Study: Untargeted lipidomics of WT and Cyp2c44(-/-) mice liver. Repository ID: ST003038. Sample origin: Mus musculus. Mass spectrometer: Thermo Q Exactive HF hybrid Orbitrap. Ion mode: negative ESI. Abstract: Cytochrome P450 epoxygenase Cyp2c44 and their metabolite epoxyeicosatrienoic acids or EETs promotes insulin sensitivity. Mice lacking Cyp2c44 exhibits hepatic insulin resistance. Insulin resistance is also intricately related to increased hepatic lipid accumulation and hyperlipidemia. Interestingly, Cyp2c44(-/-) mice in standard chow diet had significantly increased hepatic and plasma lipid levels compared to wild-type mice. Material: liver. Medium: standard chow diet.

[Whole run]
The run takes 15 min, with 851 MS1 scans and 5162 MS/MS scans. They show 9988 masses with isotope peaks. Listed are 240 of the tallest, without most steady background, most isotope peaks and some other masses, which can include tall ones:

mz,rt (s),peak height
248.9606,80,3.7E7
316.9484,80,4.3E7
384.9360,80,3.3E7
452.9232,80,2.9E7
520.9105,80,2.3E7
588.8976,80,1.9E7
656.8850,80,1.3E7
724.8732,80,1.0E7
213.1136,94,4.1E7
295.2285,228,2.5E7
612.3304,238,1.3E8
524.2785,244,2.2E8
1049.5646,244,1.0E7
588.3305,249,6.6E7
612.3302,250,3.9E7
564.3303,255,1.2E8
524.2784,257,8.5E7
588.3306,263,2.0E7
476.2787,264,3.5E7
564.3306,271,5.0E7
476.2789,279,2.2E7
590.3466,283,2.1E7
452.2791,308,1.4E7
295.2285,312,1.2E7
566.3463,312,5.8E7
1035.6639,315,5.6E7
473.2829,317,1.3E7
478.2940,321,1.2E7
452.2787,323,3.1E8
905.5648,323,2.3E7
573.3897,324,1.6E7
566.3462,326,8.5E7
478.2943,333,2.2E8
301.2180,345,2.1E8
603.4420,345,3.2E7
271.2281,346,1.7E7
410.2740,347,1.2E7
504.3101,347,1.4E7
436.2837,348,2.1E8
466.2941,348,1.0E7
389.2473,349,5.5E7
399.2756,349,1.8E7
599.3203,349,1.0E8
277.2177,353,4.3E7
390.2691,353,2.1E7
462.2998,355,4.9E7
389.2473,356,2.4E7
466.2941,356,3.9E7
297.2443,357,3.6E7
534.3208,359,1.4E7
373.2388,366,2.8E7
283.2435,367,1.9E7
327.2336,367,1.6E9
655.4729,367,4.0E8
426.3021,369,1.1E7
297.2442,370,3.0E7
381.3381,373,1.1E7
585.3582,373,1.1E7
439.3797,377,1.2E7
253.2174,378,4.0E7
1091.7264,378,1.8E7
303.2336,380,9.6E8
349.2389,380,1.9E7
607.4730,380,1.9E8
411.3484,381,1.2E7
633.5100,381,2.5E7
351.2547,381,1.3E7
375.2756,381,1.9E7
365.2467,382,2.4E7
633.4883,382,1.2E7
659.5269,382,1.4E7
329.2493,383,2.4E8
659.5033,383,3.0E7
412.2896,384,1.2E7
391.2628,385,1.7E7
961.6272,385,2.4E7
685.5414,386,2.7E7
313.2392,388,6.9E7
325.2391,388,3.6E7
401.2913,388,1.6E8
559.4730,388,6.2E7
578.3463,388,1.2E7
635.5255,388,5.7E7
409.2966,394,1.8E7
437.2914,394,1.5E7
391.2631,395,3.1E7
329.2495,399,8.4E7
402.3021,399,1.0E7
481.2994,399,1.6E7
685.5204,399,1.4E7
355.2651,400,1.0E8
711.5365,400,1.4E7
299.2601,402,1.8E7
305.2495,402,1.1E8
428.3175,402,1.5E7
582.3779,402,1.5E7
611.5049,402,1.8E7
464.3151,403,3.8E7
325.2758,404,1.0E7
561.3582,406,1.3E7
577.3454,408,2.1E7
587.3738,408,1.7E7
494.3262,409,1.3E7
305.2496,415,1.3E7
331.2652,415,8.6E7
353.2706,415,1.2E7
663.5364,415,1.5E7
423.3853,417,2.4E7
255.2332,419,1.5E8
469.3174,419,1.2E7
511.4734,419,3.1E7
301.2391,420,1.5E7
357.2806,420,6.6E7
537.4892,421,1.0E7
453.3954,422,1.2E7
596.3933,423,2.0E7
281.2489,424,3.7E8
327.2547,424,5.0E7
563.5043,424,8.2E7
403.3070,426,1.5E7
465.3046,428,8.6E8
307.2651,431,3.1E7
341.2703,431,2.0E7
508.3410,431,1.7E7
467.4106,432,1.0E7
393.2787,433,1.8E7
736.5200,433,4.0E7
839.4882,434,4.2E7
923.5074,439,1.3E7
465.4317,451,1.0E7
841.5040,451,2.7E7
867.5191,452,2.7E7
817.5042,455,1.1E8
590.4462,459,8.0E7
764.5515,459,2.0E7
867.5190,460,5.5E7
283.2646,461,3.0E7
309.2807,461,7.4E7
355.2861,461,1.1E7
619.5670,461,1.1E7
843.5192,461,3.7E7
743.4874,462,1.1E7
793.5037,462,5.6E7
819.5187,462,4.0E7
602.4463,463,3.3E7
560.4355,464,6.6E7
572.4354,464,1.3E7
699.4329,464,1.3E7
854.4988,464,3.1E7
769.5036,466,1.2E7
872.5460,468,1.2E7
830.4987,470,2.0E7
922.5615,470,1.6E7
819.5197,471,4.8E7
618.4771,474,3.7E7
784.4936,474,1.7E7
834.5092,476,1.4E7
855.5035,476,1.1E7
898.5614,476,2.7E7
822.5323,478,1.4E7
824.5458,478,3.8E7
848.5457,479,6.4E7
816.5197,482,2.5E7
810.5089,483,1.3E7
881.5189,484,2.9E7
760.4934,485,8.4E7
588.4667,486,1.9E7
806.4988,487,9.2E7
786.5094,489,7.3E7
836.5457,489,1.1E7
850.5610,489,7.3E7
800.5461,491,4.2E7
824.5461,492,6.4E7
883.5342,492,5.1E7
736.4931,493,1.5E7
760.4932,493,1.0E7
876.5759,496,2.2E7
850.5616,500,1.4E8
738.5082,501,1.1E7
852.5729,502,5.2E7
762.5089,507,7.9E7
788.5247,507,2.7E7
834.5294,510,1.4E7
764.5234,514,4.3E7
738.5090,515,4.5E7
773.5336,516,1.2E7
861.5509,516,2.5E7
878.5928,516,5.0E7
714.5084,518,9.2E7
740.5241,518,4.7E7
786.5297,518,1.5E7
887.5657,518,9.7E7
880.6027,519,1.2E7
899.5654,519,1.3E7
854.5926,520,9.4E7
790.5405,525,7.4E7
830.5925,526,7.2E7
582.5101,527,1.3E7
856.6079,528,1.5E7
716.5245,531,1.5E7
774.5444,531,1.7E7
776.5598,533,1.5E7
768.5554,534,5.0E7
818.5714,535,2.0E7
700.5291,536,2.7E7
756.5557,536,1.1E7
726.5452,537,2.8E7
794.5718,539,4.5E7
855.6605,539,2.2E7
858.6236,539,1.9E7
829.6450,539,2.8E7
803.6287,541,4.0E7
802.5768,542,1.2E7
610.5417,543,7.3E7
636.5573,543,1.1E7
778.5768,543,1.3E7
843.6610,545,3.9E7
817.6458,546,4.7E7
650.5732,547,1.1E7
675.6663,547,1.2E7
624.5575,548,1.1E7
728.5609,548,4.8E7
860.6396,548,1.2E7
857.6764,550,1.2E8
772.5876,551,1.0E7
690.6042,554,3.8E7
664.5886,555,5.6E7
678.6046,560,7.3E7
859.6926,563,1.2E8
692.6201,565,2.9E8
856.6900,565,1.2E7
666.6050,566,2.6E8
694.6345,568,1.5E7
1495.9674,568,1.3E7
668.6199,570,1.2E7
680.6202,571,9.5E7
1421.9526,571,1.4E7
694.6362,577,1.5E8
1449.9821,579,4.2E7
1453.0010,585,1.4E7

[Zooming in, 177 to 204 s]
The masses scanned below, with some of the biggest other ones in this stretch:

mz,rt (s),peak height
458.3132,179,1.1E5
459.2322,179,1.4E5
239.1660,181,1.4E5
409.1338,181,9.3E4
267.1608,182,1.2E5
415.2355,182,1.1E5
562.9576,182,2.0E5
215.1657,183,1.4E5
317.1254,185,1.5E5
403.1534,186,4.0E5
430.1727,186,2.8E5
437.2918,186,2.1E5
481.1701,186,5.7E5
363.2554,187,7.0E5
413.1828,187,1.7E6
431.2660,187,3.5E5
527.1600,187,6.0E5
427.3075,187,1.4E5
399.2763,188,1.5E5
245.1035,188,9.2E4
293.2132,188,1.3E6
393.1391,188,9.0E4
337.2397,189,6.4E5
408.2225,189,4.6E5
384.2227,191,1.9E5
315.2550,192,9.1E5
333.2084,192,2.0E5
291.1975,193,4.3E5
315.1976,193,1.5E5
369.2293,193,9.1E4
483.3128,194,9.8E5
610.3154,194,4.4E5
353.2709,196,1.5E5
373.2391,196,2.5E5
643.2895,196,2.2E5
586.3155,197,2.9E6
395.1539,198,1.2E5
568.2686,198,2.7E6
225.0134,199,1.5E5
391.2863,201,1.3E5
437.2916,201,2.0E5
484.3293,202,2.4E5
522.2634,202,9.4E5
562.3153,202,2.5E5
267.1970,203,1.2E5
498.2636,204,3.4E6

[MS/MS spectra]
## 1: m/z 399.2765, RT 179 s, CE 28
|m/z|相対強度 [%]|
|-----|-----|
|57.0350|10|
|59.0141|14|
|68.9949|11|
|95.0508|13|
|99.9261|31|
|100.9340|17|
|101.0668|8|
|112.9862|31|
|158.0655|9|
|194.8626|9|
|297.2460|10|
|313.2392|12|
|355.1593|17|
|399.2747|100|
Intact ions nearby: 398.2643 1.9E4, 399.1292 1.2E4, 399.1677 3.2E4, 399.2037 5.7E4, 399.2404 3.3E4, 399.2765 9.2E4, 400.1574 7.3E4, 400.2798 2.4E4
Tentative composition C22H39O6-. This ion alone may not settle the call. The spectrum may be mixed.

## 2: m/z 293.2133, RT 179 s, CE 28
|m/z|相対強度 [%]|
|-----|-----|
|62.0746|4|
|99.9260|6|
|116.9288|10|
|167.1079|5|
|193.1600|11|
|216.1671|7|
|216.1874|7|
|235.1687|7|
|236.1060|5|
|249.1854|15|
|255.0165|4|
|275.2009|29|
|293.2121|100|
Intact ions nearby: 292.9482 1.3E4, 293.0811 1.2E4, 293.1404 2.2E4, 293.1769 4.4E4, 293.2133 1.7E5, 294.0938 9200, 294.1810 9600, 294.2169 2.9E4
Ion formula C18H29O3-; adduct and structure open. A better scan would help confirm this.
Peaks: m/z 293.2121 precursor | m/z 275.2009 C18H27O2- (H2O lost) | m/z 249.1854 C16H25O2- (C2H4O lost) | m/z 193.1600 C13H21O- | m/z 167.1079 C10H15O2-

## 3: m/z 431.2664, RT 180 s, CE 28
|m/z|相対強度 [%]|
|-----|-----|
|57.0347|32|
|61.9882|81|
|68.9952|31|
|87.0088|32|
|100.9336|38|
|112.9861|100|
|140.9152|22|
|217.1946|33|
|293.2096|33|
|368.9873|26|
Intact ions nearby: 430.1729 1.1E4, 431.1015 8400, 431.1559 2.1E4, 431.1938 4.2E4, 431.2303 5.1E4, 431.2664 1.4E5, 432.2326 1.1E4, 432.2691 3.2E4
Low-mass fragments fit 87.0088 C3H3O3-, 57.0347 C3H5O-. The spectrum may be mixed.

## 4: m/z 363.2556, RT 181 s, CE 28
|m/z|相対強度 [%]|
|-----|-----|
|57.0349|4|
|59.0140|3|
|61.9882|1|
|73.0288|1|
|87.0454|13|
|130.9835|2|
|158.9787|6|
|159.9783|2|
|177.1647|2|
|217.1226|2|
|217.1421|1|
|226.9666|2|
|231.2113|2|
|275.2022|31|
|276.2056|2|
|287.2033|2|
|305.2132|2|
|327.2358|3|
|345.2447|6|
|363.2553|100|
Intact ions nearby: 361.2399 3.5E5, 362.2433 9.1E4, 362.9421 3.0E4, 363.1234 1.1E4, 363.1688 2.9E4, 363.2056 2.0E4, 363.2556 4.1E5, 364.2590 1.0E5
Ion formula C22H35O4-; adduct and structure open.
Peaks: m/z 363.2553 precursor | m/z 345.2447 C22H33O3- (H2O lost) | m/z 305.2132 C19H29O3- (C3H6O lost) | m/z 287.2033 C19H27O2- (C3H8O2 lost) | m/z 275.2022 C18H27O2- (C4H8O2 lost) | m/z 231.2113 C17H27- | m/z 177.1647 C13H21- | m/z 87.0454 C4H7O2- | m/z 73.0288 C3H5O2- | m/z 59.0140 C2H3O2- | m/z 57.0349 C3H5O-

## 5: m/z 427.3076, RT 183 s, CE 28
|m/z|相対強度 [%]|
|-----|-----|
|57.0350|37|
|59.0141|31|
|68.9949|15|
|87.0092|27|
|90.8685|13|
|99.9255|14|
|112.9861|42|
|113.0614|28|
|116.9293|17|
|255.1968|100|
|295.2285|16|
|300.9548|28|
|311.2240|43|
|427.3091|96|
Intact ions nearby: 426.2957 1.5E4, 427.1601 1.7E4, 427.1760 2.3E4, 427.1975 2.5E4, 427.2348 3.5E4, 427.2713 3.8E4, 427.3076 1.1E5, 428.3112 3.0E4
C24H43O6-; most likely C24H44O6 as [M-H]-. No structure assigned. The spectrum may be mixed.
Peaks: m/z 427.3091 precursor | m/z 311.2240 C18H31O4- | m/z 295.2285 C18H31O3- | m/z 255.1968 C15H27O3- | m/z 113.0614 C6H9O2- | m/z 87.0092 C3H3O3- | m/z 59.0141 C2H3O2- | m/z 57.0350 C3H5O-
Candidates for C24H44O6 [M-H]-, with the chance of each: 9% CCCCCC1OC(=O)C(C)C(O)C(C)C(O)C(C)CC(C)C(=O)C(C)C(O)C1C | 6% CCC1OC(=O)C(C)C(O)C(C)C(O)C(C)CC(C)CC(C)C(=O)C(C)C(O)C1C | 85% something else

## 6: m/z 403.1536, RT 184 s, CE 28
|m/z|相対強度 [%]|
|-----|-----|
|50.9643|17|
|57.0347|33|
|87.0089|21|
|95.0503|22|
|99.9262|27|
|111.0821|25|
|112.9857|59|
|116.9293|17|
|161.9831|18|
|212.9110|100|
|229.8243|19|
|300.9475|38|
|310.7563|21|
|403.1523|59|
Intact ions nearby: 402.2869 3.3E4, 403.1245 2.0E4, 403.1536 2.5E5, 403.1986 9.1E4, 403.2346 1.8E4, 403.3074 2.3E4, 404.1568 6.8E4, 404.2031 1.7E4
Low-mass fragments fit 111.0821 C7H11O-, 95.0503 C6H7O-, 87.0089 C3H3O3-, 57.0347 C3H5O-.

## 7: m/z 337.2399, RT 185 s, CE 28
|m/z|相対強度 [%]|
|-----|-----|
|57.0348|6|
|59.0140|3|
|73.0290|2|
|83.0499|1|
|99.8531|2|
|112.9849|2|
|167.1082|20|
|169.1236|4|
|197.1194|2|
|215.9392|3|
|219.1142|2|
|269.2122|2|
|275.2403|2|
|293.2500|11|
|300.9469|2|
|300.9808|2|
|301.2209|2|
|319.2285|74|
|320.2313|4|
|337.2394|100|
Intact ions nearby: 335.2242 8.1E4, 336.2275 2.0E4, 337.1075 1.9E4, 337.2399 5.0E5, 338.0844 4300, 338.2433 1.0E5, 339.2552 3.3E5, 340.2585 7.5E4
C20H33O4-; most likely C20H34O4 as [M-H]-. No structure assigned. A better scan would help confirm this.
Peaks: m/z 337.2394 precursor | m/z 319.2285 C20H31O3- (H2O lost) | m/z 293.2500 C19H33O2- (CO2 lost) | m/z 169.1236 C10H17O2- | m/z 167.1082 C10H15O2- | m/z 57.0348 C3H5O-

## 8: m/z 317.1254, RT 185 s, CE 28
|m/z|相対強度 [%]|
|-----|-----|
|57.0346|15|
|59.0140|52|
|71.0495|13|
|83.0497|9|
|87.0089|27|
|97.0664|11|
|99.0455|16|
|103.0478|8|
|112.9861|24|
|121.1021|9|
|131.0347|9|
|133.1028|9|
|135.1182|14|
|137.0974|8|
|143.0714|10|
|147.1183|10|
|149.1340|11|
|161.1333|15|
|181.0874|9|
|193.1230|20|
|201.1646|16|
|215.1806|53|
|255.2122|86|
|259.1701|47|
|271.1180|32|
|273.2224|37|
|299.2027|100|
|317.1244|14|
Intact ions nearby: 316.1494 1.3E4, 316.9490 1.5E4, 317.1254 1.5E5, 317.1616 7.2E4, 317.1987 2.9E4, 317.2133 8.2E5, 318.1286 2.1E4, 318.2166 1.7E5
Low-mass fragments fit 161.1333 C12H17-, 143.0714 C7H11O3-, 137.0974 C9H13O-, 121.1021 C9H13-, 99.0455 C5H7O2-, 97.0664 C6H9O-, 87.0089 C3H3O3-, 59.0140 C2H3O2-, 57.0346 C3H5O-. The spectrum may be mixed.

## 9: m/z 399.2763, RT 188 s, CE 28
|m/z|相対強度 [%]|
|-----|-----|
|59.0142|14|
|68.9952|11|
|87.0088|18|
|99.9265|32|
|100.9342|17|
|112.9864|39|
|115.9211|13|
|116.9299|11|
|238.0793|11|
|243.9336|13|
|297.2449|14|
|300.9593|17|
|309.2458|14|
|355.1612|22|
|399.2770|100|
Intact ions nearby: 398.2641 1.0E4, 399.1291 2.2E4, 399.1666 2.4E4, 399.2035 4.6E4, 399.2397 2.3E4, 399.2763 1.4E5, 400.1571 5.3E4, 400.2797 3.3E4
Tentative composition C22H39O6-. This ion alone may not settle the call. Some main peaks are unassigned, so the spectrum may be mixed.

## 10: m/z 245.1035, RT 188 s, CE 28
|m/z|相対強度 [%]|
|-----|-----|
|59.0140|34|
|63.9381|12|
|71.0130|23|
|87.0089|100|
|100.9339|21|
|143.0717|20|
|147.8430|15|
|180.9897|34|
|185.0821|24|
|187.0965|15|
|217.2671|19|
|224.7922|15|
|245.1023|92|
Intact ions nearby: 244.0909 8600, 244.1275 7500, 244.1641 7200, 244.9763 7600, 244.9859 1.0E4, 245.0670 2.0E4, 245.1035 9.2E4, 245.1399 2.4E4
Ion formula C11H17O6-; adduct and structure open. A better scan would help confirm this.
Peaks: m/z 245.1023 precursor | m/z 185.0821 C9H13O4- (C2H4O2 lost) | m/z 143.0717 C7H11O3- | m/z 87.0089 C3H3O3- | m/z 71.0130 C3H3O2- | m/z 59.0140 C2H3O2-

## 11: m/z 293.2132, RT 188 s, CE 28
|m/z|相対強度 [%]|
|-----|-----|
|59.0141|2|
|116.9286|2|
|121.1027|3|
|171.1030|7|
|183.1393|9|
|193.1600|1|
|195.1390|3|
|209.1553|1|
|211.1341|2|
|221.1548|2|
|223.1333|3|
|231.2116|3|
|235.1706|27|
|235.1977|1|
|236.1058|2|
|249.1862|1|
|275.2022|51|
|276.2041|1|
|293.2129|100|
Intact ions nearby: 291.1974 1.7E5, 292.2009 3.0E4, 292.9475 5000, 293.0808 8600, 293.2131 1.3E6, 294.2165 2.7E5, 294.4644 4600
Ion formula C18H29O3-; adduct and structure open. Class: Fatty Acyls.
Peaks: m/z 293.2129 precursor | m/z 275.2022 C18H27O2- (H2O lost) | m/z 235.1706 C15H23O2- (C3H6O lost) | m/z 231.2116 C17H27- (CH2O3 lost) | m/z 221.1548 C14H21O2- (C4H8O lost) | m/z 211.1341 C12H19O3- (C6H10 lost) | m/z 195.1390 C12H19O2- (C6H10O lost) | m/z 183.1393 C11H19O2- | m/z 171.1030 C9H15O3- | m/z 121.1027 C9H13-

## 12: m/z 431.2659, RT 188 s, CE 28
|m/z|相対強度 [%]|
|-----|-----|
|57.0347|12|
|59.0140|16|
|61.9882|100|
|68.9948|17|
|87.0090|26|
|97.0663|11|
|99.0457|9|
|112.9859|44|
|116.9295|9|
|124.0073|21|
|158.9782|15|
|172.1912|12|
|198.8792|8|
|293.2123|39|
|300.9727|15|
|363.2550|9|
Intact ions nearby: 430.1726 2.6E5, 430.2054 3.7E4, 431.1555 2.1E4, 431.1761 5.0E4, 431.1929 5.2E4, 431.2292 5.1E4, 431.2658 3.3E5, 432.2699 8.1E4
Low-mass fragments fit 99.0457 C5H7O2-, 97.0663 C6H9O-, 87.0090 C3H3O3-, 59.0140 C2H3O2-, 57.0347 C3H5O-.

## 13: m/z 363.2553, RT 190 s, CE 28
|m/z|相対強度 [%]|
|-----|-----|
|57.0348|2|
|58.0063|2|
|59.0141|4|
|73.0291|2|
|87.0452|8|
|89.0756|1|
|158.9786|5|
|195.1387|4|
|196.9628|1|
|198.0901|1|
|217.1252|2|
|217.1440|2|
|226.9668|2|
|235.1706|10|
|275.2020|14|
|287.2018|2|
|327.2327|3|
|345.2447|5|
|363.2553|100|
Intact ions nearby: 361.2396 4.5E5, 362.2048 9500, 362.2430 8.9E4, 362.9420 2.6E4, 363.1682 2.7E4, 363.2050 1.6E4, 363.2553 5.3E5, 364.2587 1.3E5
Probably FA 22:4;O2, C22H36O4, as [M-H]-.
Peaks: m/z 363.2553 precursor | m/z 345.2447 C22H33O3- (H2O lost) | m/z 327.2327 C22H31O2- (2 H2O lost) | m/z 287.2018 C19H27O2- (C3H8O2 lost) | m/z 275.2020 C18H27O2- (C4H8O2 lost) | m/z 235.1706 C15H23O2- | m/z 217.1440 C11H21O4- | m/z 195.1387 C12H19O2- | m/z 87.0452 C4H7O2- | m/z 73.0291 C3H5O2- | m/z 59.0141 C2H3O2- | m/z 57.0348 C3H5O-

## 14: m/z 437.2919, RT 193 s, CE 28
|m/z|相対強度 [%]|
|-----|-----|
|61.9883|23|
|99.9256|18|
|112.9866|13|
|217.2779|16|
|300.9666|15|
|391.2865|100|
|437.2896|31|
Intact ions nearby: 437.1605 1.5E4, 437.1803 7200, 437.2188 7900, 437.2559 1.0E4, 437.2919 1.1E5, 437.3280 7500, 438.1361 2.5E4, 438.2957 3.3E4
Ion formula C25H41O6-; adduct and structure open. Class: Steroids and steroid derivatives.
Peaks: m/z 437.2896 precursor | m/z 391.2865 C24H39O4- (CH2O2 lost)

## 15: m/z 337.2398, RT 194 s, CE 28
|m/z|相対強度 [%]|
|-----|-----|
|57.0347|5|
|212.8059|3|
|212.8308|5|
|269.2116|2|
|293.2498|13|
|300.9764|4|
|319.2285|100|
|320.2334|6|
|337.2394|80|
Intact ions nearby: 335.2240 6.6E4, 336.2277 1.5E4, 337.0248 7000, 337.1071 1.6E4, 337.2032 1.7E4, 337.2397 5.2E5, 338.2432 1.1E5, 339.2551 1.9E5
C20H33O4-; most likely C20H34O4 as [M-H]-. No structure assigned. A better scan would help confirm this.
Peaks: m/z 337.2394 precursor | m/z 319.2285 C20H31O3- (H2O lost) | m/z 293.2498 C19H33O2- (CO2 lost) | m/z 57.0347 C3H5O-

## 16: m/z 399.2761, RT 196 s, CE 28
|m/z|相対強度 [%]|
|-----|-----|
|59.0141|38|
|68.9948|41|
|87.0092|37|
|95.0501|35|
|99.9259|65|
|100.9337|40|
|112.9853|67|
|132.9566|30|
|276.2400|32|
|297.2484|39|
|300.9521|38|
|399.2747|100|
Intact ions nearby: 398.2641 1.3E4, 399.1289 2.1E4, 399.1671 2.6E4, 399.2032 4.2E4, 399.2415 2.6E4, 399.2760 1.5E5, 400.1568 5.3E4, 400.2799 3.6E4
Tentative composition C22H39O6-. This ion alone may not settle the call. Some main peaks are unassigned, so the spectrum may be mixed.

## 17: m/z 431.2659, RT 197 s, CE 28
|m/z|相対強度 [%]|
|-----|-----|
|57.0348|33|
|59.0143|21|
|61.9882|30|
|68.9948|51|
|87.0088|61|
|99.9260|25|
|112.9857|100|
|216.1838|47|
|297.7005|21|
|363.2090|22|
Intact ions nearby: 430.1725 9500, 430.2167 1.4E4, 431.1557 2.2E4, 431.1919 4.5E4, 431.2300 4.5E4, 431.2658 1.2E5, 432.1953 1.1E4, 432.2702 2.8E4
Low-mass fragments fit 87.0088 C3H3O3-, 59.0143 C2H3O2-, 57.0348 C3H5O-. The spectrum may be mixed.

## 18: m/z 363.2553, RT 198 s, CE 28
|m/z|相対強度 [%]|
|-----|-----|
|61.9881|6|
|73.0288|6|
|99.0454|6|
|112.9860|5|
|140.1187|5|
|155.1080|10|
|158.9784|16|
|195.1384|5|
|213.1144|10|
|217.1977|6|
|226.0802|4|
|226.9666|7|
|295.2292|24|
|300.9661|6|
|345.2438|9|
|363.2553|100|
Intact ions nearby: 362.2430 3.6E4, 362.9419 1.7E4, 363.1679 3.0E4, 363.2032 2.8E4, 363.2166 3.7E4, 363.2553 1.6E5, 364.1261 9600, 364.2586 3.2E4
Ion formula C22H35O4-; adduct and structure open. A better scan would help confirm this.
Peaks: m/z 363.2553 precursor | m/z 345.2438 C22H33O3- (H2O lost) | m/z 295.2292 C18H31O3- (C4H4O lost) | m/z 213.1144 C11H17O4- | m/z 195.1384 C12H19O2- | m/z 155.1080 C9H15O2- | m/z 99.0454 C5H7O2- | m/z 73.0288 C3H5O2-

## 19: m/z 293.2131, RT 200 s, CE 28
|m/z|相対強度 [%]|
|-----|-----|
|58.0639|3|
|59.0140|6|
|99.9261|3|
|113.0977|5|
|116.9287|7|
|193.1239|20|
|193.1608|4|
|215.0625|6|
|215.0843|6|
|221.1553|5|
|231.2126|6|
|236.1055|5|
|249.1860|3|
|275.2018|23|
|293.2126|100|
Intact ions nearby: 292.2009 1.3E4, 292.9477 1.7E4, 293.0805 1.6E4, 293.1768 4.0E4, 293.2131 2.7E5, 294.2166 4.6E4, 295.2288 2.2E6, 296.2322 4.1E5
A weak lead: FA 18:3;O, C18H30O3, [M-H]-.
Peaks: m/z 293.2126 precursor | m/z 275.2018 C18H27O2- (H2O lost) | m/z 249.1860 C16H25O2- (C2H4O lost) | m/z 231.2126 C17H27- (CH2O3 lost) | m/z 221.1553 C14H21O2- (C4H8O lost) | m/z 193.1608 C13H21O- | m/z 193.1239 C12H17O2- | m/z 113.0977 C7H13O- | m/z 59.0140 C2H3O2-

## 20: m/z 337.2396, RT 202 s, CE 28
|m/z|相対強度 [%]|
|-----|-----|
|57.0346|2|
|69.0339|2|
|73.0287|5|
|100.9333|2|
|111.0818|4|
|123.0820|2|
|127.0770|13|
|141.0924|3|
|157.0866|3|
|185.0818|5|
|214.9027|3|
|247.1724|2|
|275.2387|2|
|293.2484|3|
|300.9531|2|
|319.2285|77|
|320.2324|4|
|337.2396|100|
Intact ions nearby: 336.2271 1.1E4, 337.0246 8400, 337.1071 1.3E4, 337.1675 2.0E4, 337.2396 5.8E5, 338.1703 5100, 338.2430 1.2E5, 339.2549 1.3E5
Ion formula C20H33O4-; adduct and structure open.
Peaks: m/z 337.2396 precursor | m/z 319.2285 C20H31O3- (H2O lost) | m/z 185.0818 C9H13O4- | m/z 157.0866 C8H13O3- | m/z 127.0770 C7H11O2- | m/z 111.0818 C7H11O- | m/z 73.0287 C3H5O2-

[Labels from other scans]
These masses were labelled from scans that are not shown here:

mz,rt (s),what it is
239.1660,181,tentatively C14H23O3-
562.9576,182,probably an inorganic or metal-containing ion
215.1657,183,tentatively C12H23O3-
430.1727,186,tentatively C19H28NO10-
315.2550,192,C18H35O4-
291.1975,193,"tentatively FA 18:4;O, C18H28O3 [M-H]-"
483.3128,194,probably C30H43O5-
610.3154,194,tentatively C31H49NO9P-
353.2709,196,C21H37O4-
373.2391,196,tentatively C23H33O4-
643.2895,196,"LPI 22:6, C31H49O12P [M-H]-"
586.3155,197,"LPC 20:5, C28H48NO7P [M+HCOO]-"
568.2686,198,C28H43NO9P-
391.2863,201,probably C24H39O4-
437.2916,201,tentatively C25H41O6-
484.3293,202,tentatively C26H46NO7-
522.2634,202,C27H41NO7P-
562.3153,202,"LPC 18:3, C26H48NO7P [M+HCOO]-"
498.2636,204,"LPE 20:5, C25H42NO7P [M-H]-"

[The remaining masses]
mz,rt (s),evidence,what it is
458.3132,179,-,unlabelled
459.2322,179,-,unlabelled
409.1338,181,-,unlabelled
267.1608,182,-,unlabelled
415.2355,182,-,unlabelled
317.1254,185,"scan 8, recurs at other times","unlabelled (perhaps background, or a peak's tail)"
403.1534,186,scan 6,unlabelled
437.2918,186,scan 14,C25H41O6-
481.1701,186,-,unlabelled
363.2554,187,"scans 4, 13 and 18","likely FA 22:4;O2, C22H36O4 [M-H]-"
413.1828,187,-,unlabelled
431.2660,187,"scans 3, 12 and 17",unlabelled
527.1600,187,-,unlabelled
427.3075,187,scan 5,probably C24H44O6 [M-H]- (the spectrum may be mixed)
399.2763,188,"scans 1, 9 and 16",tentatively C22H39O6- (the spectrum may be mixed)
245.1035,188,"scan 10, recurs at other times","probably C11H17O6- (perhaps background, or a peak's tail)"
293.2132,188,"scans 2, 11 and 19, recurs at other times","tentatively FA 18:3;O, C18H30O3 [M-H]- (perhaps background, or a peak's tail)"
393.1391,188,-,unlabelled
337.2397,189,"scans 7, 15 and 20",probably C20H34O4 [M-H]-
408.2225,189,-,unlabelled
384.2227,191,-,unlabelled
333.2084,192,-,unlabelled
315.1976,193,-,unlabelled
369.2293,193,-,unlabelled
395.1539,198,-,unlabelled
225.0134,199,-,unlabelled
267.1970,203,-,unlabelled